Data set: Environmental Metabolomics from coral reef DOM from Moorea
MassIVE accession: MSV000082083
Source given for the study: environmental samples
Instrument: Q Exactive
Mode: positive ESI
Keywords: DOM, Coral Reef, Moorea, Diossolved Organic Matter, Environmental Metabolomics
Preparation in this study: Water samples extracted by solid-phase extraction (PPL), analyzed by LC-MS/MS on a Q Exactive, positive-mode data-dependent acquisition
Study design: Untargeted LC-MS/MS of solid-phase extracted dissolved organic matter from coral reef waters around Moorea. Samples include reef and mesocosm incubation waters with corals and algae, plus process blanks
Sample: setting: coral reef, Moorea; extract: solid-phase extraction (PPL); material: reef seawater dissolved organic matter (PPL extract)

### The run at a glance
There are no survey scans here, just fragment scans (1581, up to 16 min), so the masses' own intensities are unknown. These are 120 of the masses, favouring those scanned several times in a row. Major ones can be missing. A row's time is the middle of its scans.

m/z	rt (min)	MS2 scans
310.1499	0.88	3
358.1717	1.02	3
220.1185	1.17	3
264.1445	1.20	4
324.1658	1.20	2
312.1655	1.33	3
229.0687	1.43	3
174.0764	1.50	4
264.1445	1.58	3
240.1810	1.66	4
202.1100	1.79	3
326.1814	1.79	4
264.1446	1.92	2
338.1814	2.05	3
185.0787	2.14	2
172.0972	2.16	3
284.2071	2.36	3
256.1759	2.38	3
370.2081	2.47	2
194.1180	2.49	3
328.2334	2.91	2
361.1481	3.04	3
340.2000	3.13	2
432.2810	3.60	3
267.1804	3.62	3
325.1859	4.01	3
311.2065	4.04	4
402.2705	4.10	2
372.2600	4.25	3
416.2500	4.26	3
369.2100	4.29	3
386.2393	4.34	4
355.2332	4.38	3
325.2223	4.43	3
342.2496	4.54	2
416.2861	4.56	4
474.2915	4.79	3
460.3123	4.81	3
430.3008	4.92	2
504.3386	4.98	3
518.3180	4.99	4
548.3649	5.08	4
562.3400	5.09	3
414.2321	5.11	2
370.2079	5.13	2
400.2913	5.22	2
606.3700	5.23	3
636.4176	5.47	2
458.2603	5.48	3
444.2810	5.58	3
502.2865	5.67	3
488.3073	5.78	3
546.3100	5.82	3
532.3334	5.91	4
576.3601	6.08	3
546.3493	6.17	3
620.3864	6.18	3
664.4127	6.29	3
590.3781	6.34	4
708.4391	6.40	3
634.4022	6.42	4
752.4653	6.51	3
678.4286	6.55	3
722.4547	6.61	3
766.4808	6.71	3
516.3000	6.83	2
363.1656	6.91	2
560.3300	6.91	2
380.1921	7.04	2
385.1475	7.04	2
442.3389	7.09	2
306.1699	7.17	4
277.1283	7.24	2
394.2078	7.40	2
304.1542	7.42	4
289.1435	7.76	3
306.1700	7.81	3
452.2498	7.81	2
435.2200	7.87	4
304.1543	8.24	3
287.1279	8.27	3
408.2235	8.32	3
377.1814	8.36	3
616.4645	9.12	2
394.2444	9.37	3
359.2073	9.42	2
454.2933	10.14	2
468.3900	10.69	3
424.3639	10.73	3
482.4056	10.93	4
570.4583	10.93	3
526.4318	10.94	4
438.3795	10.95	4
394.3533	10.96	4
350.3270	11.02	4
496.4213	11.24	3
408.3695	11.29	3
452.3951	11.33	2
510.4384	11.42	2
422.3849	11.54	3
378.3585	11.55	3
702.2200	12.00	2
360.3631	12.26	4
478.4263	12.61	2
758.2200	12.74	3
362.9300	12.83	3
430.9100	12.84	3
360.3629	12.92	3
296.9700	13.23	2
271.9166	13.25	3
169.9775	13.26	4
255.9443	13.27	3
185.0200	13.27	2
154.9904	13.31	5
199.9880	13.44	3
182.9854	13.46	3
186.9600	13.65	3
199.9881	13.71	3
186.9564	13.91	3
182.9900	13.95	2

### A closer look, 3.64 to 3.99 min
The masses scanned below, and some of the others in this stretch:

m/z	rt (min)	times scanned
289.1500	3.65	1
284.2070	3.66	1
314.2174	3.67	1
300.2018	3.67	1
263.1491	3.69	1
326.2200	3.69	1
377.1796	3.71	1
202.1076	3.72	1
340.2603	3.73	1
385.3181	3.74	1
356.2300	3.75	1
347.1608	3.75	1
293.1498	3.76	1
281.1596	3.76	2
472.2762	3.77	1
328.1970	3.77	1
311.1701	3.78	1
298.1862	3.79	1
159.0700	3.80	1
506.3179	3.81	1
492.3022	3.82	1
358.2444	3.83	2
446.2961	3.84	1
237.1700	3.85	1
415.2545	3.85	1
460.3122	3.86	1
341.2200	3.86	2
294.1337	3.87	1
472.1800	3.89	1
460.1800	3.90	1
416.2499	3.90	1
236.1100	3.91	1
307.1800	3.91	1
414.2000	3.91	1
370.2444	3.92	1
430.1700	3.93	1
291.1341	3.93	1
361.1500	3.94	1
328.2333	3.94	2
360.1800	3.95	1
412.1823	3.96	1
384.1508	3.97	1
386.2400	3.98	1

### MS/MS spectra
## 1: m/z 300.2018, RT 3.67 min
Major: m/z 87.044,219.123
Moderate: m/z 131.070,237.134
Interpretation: Tentatively Hexaethylene glycol, OCCOCCOCCOCCOCCOCCO (C12H26O7, [M+NH4]+).
Chance of each structure for C12H26O7 [M+NH4]+: Hexaethylene glycol, OCCOCCOCCOCCOCCOCCO, p=61%; other, p=39%
Annotated peaks: m/z 87.044 C4H7O2+; m/z 131.070 C6H11O3+; m/z 219.123 C10H19O5+; m/z 237.134 C10H21O6+

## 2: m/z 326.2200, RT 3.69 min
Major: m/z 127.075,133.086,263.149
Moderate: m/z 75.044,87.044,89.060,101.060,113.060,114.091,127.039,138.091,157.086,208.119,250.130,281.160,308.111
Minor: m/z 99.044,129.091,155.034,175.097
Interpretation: Small ions: 138.091 C8H12NO+, 114.091 C6H12NO+, 113.060 C6H9O2+, 101.060 C5H9O2+, 89.060 C4H9O2+, 87.044 C4H7O2+, 75.044 C3H7O2+. Possible markers: 89.060 (polyethylene glycol unit).

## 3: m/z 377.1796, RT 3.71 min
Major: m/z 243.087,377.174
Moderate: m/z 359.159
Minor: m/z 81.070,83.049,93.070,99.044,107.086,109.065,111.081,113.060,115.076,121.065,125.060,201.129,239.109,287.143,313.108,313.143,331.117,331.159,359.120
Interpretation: Small ions: 125.060 C7H9O2+, 121.065 C8H9O+, 115.076 C6H11O2+, 113.060 C6H9O2+, 111.081 C7H11O+, 109.065 C7H9O+, 107.086 C8H11+, 99.044 C5H7O2+, 93.070 C7H9+, 83.049 C5H7O+, 81.070 C6H9+.

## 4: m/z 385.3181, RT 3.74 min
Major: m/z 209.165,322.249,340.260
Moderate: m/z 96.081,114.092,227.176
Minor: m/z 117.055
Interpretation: Precursor loses C2H7N to 340.260. Small ions: 114.092 C6H12NO+, 96.081 C6H10N+. Candidate ion formulas, none certain: C20H41N4O3+, score 0.43.

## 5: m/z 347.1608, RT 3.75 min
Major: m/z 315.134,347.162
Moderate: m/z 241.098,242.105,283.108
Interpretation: [M+H]+ of C18H22N2O5; a weak lead is COc1cc(-c2nc3c(n2O)C(=O)CC(C)(C)C3)cc(OC)c1OC or something close to it.
Annotated peaks: m/z 241.098 C14H13N2O2+; m/z 283.108 C16H15N2O3+; m/z 315.134 C17H19N2O4+ (CH4O lost); m/z 347.162 precursor

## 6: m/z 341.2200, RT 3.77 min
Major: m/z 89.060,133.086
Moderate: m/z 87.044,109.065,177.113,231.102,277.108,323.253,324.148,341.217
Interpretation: Small ions: 109.065 C7H9O+, 89.060 C4H9O2+, 87.044 C4H7O2+. Possible markers: 89.060 (polyethylene glycol unit).

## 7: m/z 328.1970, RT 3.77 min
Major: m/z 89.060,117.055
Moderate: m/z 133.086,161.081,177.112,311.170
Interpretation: [M+NH4]+ of C13H26O8, probably COC(=O)COCCOCCOCCOCCOCCO. Class: Carboxylic acids and derivatives.
Chance of each structure for C13H26O8 [M+NH4]+: COC(=O)COCCOCCOCCOCCOCCO, p=73%; other, p=27%
Annotated peaks: m/z 89.060 C4H9O2+ from *CCOCCO; m/z 117.055 C5H9O3+; m/z 161.081 C7H13O4+; m/z 177.112 C8H17O4+ from *CCOCCOCCOCCO; m/z 311.170 C13H27O8+ (NH3 lost)

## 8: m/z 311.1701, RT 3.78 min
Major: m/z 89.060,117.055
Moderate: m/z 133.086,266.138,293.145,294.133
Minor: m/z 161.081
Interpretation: Appears at about the same time as scan 7, and the two masses fit one molecule, C13H26O8, as [M+NH4]+ there and [M+H]+ here. [M+H]+ of C13H26O8; a weak lead is COC(=O)COCCOCCOCCOCCOCCO or something close to it.
Chance of each structure for C13H26O8 [M+H]+: COC(=O)COCCOCCOCCOCCOCCO, p=21%; other, p=79%
Annotated peaks: m/z 89.060 C4H9O2+; m/z 117.055 C5H9O3+; m/z 161.081 C7H13O4+

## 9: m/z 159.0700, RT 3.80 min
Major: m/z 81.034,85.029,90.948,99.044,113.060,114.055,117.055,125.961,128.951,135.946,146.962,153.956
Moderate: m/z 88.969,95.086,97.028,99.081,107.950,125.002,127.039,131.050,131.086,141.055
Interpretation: Likely inorganic or metal-containing ion. A better scan would help confirm this.

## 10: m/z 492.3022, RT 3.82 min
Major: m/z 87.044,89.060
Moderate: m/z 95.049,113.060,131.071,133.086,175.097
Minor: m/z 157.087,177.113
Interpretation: [M+NH4]+ of C20H42O12; a weak lead is OCCOCCOCCOCCOCCOOCCOCCOCCOCCOCCO or something close to it. Class: Organooxygen compounds.
Chance of each structure for C20H42O12 [M+NH4]+: OCCOCCOCCOCCOCCOOCCOCCOCCOCCOCCO, p=20%; other, p=80%
Annotated peaks: m/z 87.044 C4H7O2+; m/z 89.060 C4H9O2+; m/z 95.049 C6H7O+; m/z 113.060 C6H9O2+; m/z 131.071 C6H11O3+; m/z 157.087 C8H13O3+; m/z 175.097 C8H15O4+; m/z 177.113 C8H17O4+

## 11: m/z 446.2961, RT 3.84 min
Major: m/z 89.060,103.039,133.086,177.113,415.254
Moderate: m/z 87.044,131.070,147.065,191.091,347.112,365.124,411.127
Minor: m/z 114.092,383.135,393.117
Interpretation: Ion C19H44NO10+, likely [M+NH4]+ of C19H40O10; structure open. Class: Organooxygen compounds.
Chance of each structure for C19H40O10 [M+NH4]+: nonaethylene glycol monomethyl ether, COCCOCCOCCOCCOCCOCCOCCOCCOCCO, p=46%; other, p=54%
Annotated peaks: m/z 87.044 C4H7O2+; m/z 89.060 C4H9O2+; m/z 103.039 C4H7O3+; m/z 131.070 C6H11O3+; m/z 147.065 C6H11O4+; m/z 177.113 C8H17O4+; m/z 191.091 C8H15O5+; m/z 415.254 C18H39O10+ (CH5N lost)

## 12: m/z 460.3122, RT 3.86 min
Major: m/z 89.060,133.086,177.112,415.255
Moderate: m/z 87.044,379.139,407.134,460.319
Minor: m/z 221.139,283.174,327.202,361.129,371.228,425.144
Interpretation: Tentatively PEG-10EO, CCOCCOCCOCCOCCOCCOCCOCCOCCOCCO (C20H42O10, [M+NH4]+). Class: Organooxygen compounds.
Chance of each structure for C20H42O10 [M+NH4]+: PEG-10EO, CCOCCOCCOCCOCCOCCOCCOCCOCCOCCO, p=53%; other, p=47%
Annotated peaks: m/z 87.044 C4H7O2+; m/z 89.060 C4H9O2+; m/z 177.112 C8H17O4+; m/z 221.139 C10H21O5+; m/z 327.202 C14H31O8+; m/z 371.228 C16H35O9+ (C4H11NO lost); m/z 415.255 C18H39O10+ (C2H7N lost)

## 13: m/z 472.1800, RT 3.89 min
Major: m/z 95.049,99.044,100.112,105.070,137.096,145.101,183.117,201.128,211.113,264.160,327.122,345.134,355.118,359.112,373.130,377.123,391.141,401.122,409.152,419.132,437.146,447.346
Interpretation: Best ion formula, uncertain: C21H30NO11+. A better scan would help confirm this.
Annotated peaks: m/z 95.049 C6H7O+; m/z 99.044 C5H7O2+; m/z 105.070 C8H9+; m/z 137.096 C9H13O+; m/z 145.101 C11H13+; m/z 183.117 C14H15+; m/z 201.128 C14H17O+; m/z 211.113 C15H15O+; m/z 264.160 C15H22NO3+; m/z 327.122 C19H19O5+; m/z 345.134 C19H21O6+; m/z 355.118 C20H19O6+; m/z 359.112 C19H19O7+; m/z 373.130 C20H21O7+; m/z 377.123 C19H21O8+; m/z 401.122 C21H21O8+

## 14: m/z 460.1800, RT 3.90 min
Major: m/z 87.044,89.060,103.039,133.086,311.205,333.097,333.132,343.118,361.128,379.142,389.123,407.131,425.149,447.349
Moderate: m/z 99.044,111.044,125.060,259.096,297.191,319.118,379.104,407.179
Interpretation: Ion C20H30NO11+, likely [M+NH4]+ of C20H26O11; structure open.
Annotated peaks: m/z 87.044 C4H7O2+; m/z 89.060 C4H9O2+; m/z 99.044 C5H7O2+; m/z 103.039 C4H7O3+; m/z 111.044 C6H7O2+; m/z 125.060 C7H9O2+; m/z 319.118 C17H19O6+; m/z 333.097 C17H17O7+; m/z 343.118 C19H19O6+; m/z 361.128 C19H21O7+; m/z 379.104 C18H19O9+; m/z 389.123 C20H21O8+; m/z 407.179 C17H29NO10+•

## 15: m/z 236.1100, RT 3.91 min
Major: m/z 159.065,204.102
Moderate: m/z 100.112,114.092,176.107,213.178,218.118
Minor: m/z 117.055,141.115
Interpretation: No annotation.

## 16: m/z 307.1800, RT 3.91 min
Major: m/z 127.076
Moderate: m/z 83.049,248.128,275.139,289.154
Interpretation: Small ions: 127.076 C7H11O2+, 83.049 C5H7O+.

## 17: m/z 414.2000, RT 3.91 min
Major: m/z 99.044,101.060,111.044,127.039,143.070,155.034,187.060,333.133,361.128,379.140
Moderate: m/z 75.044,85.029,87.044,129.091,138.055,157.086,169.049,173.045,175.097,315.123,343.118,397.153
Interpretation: Small ions: 173.045 C7H9O5+, 157.086 C8H13O3+, 155.034 C7H7O4+, 143.070 C7H11O3+, 138.055 C7H8NO2+, 129.091 C7H13O2+, 127.039 C6H7O3+, 111.044 C6H7O2+, 101.060 C5H9O2+, 99.044 C5H7O2+, 87.044 C4H7O2+, 85.029 C4H5O2+, 75.044 C3H7O2+.

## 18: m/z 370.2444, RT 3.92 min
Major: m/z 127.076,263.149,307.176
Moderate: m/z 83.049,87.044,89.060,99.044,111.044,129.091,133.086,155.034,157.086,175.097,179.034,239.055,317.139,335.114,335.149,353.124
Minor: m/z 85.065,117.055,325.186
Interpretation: Ion C16H36NO8+, likely [M+NH4]+ of C16H32O8; structure open.
Annotated peaks: m/z 83.049 C5H7O+; m/z 85.065 C5H9O+; m/z 87.044 C4H7O2+; m/z 89.060 C4H9O2+; m/z 99.044 C5H7O2+; m/z 111.044 C6H7O2+; m/z 117.055 C5H9O3+; m/z 127.076 C7H11O2+; m/z 129.091 C7H13O2+; m/z 155.034 C7H7O4+; m/z 157.086 C8H13O3+; m/z 175.097 C8H15O4+; m/z 307.176 C14H27O7+; m/z 325.186 C14H29O8+ (C2H7N lost)

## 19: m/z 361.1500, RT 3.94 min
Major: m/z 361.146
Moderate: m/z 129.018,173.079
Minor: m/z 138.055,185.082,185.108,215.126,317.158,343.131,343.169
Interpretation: Small ions: 138.055 C7H8NO2+, 129.018 C5H5O4+.

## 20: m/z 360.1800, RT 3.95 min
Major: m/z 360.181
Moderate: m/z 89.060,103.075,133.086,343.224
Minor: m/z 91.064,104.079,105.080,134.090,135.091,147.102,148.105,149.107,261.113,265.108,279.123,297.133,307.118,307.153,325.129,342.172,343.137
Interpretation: Small ions: 147.102 C7H15O3+, 103.075 C5H11O2+, 89.060 C4H9O2+. Possible markers: 89.060 (polyethylene glycol unit).

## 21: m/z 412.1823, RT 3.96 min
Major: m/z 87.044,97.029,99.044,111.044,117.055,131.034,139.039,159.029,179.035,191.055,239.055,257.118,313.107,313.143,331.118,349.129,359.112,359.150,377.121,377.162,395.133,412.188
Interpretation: Small ions: 159.029 C6H7O5+, 139.039 C7H7O3+, 131.034 C5H7O4+, 117.055 C5H9O3+, 111.044 C6H7O2+, 99.044 C5H7O2+, 97.029 C5H5O2+, 87.044 C4H7O2+.

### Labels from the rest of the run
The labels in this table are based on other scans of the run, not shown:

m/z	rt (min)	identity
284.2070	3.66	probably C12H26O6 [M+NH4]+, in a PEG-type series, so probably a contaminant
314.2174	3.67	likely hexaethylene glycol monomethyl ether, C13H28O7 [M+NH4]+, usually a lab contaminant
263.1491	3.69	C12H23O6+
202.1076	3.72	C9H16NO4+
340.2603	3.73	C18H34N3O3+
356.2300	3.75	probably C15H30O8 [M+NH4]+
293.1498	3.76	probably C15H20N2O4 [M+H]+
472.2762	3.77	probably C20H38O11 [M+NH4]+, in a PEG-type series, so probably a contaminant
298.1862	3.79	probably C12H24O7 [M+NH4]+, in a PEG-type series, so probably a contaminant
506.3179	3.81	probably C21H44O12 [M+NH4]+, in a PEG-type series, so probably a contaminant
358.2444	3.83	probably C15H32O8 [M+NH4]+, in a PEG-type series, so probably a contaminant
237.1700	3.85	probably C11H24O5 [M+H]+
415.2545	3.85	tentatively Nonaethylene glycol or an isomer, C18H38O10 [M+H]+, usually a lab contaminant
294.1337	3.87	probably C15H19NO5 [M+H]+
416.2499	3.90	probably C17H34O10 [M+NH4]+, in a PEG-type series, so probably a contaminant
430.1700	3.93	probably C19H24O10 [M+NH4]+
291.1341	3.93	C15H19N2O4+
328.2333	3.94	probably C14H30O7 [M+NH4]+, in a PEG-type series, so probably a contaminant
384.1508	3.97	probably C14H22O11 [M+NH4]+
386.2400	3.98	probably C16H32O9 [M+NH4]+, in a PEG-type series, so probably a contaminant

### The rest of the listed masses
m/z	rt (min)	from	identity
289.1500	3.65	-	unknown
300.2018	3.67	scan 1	tentatively Hexaethylene glycol, C12H26O7 [M+NH4]+, usually a lab contaminant
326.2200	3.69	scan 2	unknown
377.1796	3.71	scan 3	unknown
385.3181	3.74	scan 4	unknown
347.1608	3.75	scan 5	tentatively COc1cc(-c2nc3c(n2O)C(=O)CC(C)(C)C3)cc(OC)c1OC or an isomer, C18H22N2O5 [M+H]+
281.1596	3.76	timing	probably [M+H]+ of the molecule that gives 298.1862 (C12H24O7), in a PEG-type series, so probably a contaminant
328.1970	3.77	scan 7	likely COC(=O)COCCOCCOCCOCCOCCO, C13H26O8 [M+NH4]+, usually a lab contaminant
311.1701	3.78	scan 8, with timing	probably [M+H]+ of the molecule that gives 328.1970 (likely COC(=O)COCCOCCOCCOCCOCCO), usually a lab contaminant
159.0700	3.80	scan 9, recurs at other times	probably an inorganic or metal-containing ion (perhaps background, or a peak's tail)
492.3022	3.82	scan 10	tentatively OCCOCCOCCOCCOCCOOCCOCCOCCOCCOCCO or an isomer, C20H42O12 [M+NH4]+, usually a lab contaminant
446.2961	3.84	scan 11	probably C19H40O10 [M+NH4]+, in a PEG-type series, so probably a contaminant
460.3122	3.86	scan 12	tentatively PEG-10EO, C20H42O10 [M+NH4]+, usually a lab contaminant
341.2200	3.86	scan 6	unknown
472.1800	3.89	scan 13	tentatively C21H30NO11+
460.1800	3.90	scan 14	probably C20H26O11 [M+NH4]+
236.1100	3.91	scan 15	unknown
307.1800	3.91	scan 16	unknown
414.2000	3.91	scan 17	unknown
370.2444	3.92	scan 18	probably C16H32O8 [M+NH4]+
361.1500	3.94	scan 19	unknown
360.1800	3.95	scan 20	unknown
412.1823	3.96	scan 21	unknown

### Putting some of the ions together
- At 3.77 min, 2 masses probably come from one molecule, likely COC(=O)COCCOCCOCCOCCOCCO (C13H26O8), usually a lab contaminant: 328.1970 [M+NH4]+ and 311.1701 [M+H]+.
- At 3.79 min, 2 masses probably come from one molecule, C12H24O7, in a PEG-type series, so probably a contaminant: 298.1862 [M+NH4]+ and 281.1596 [M+H]+.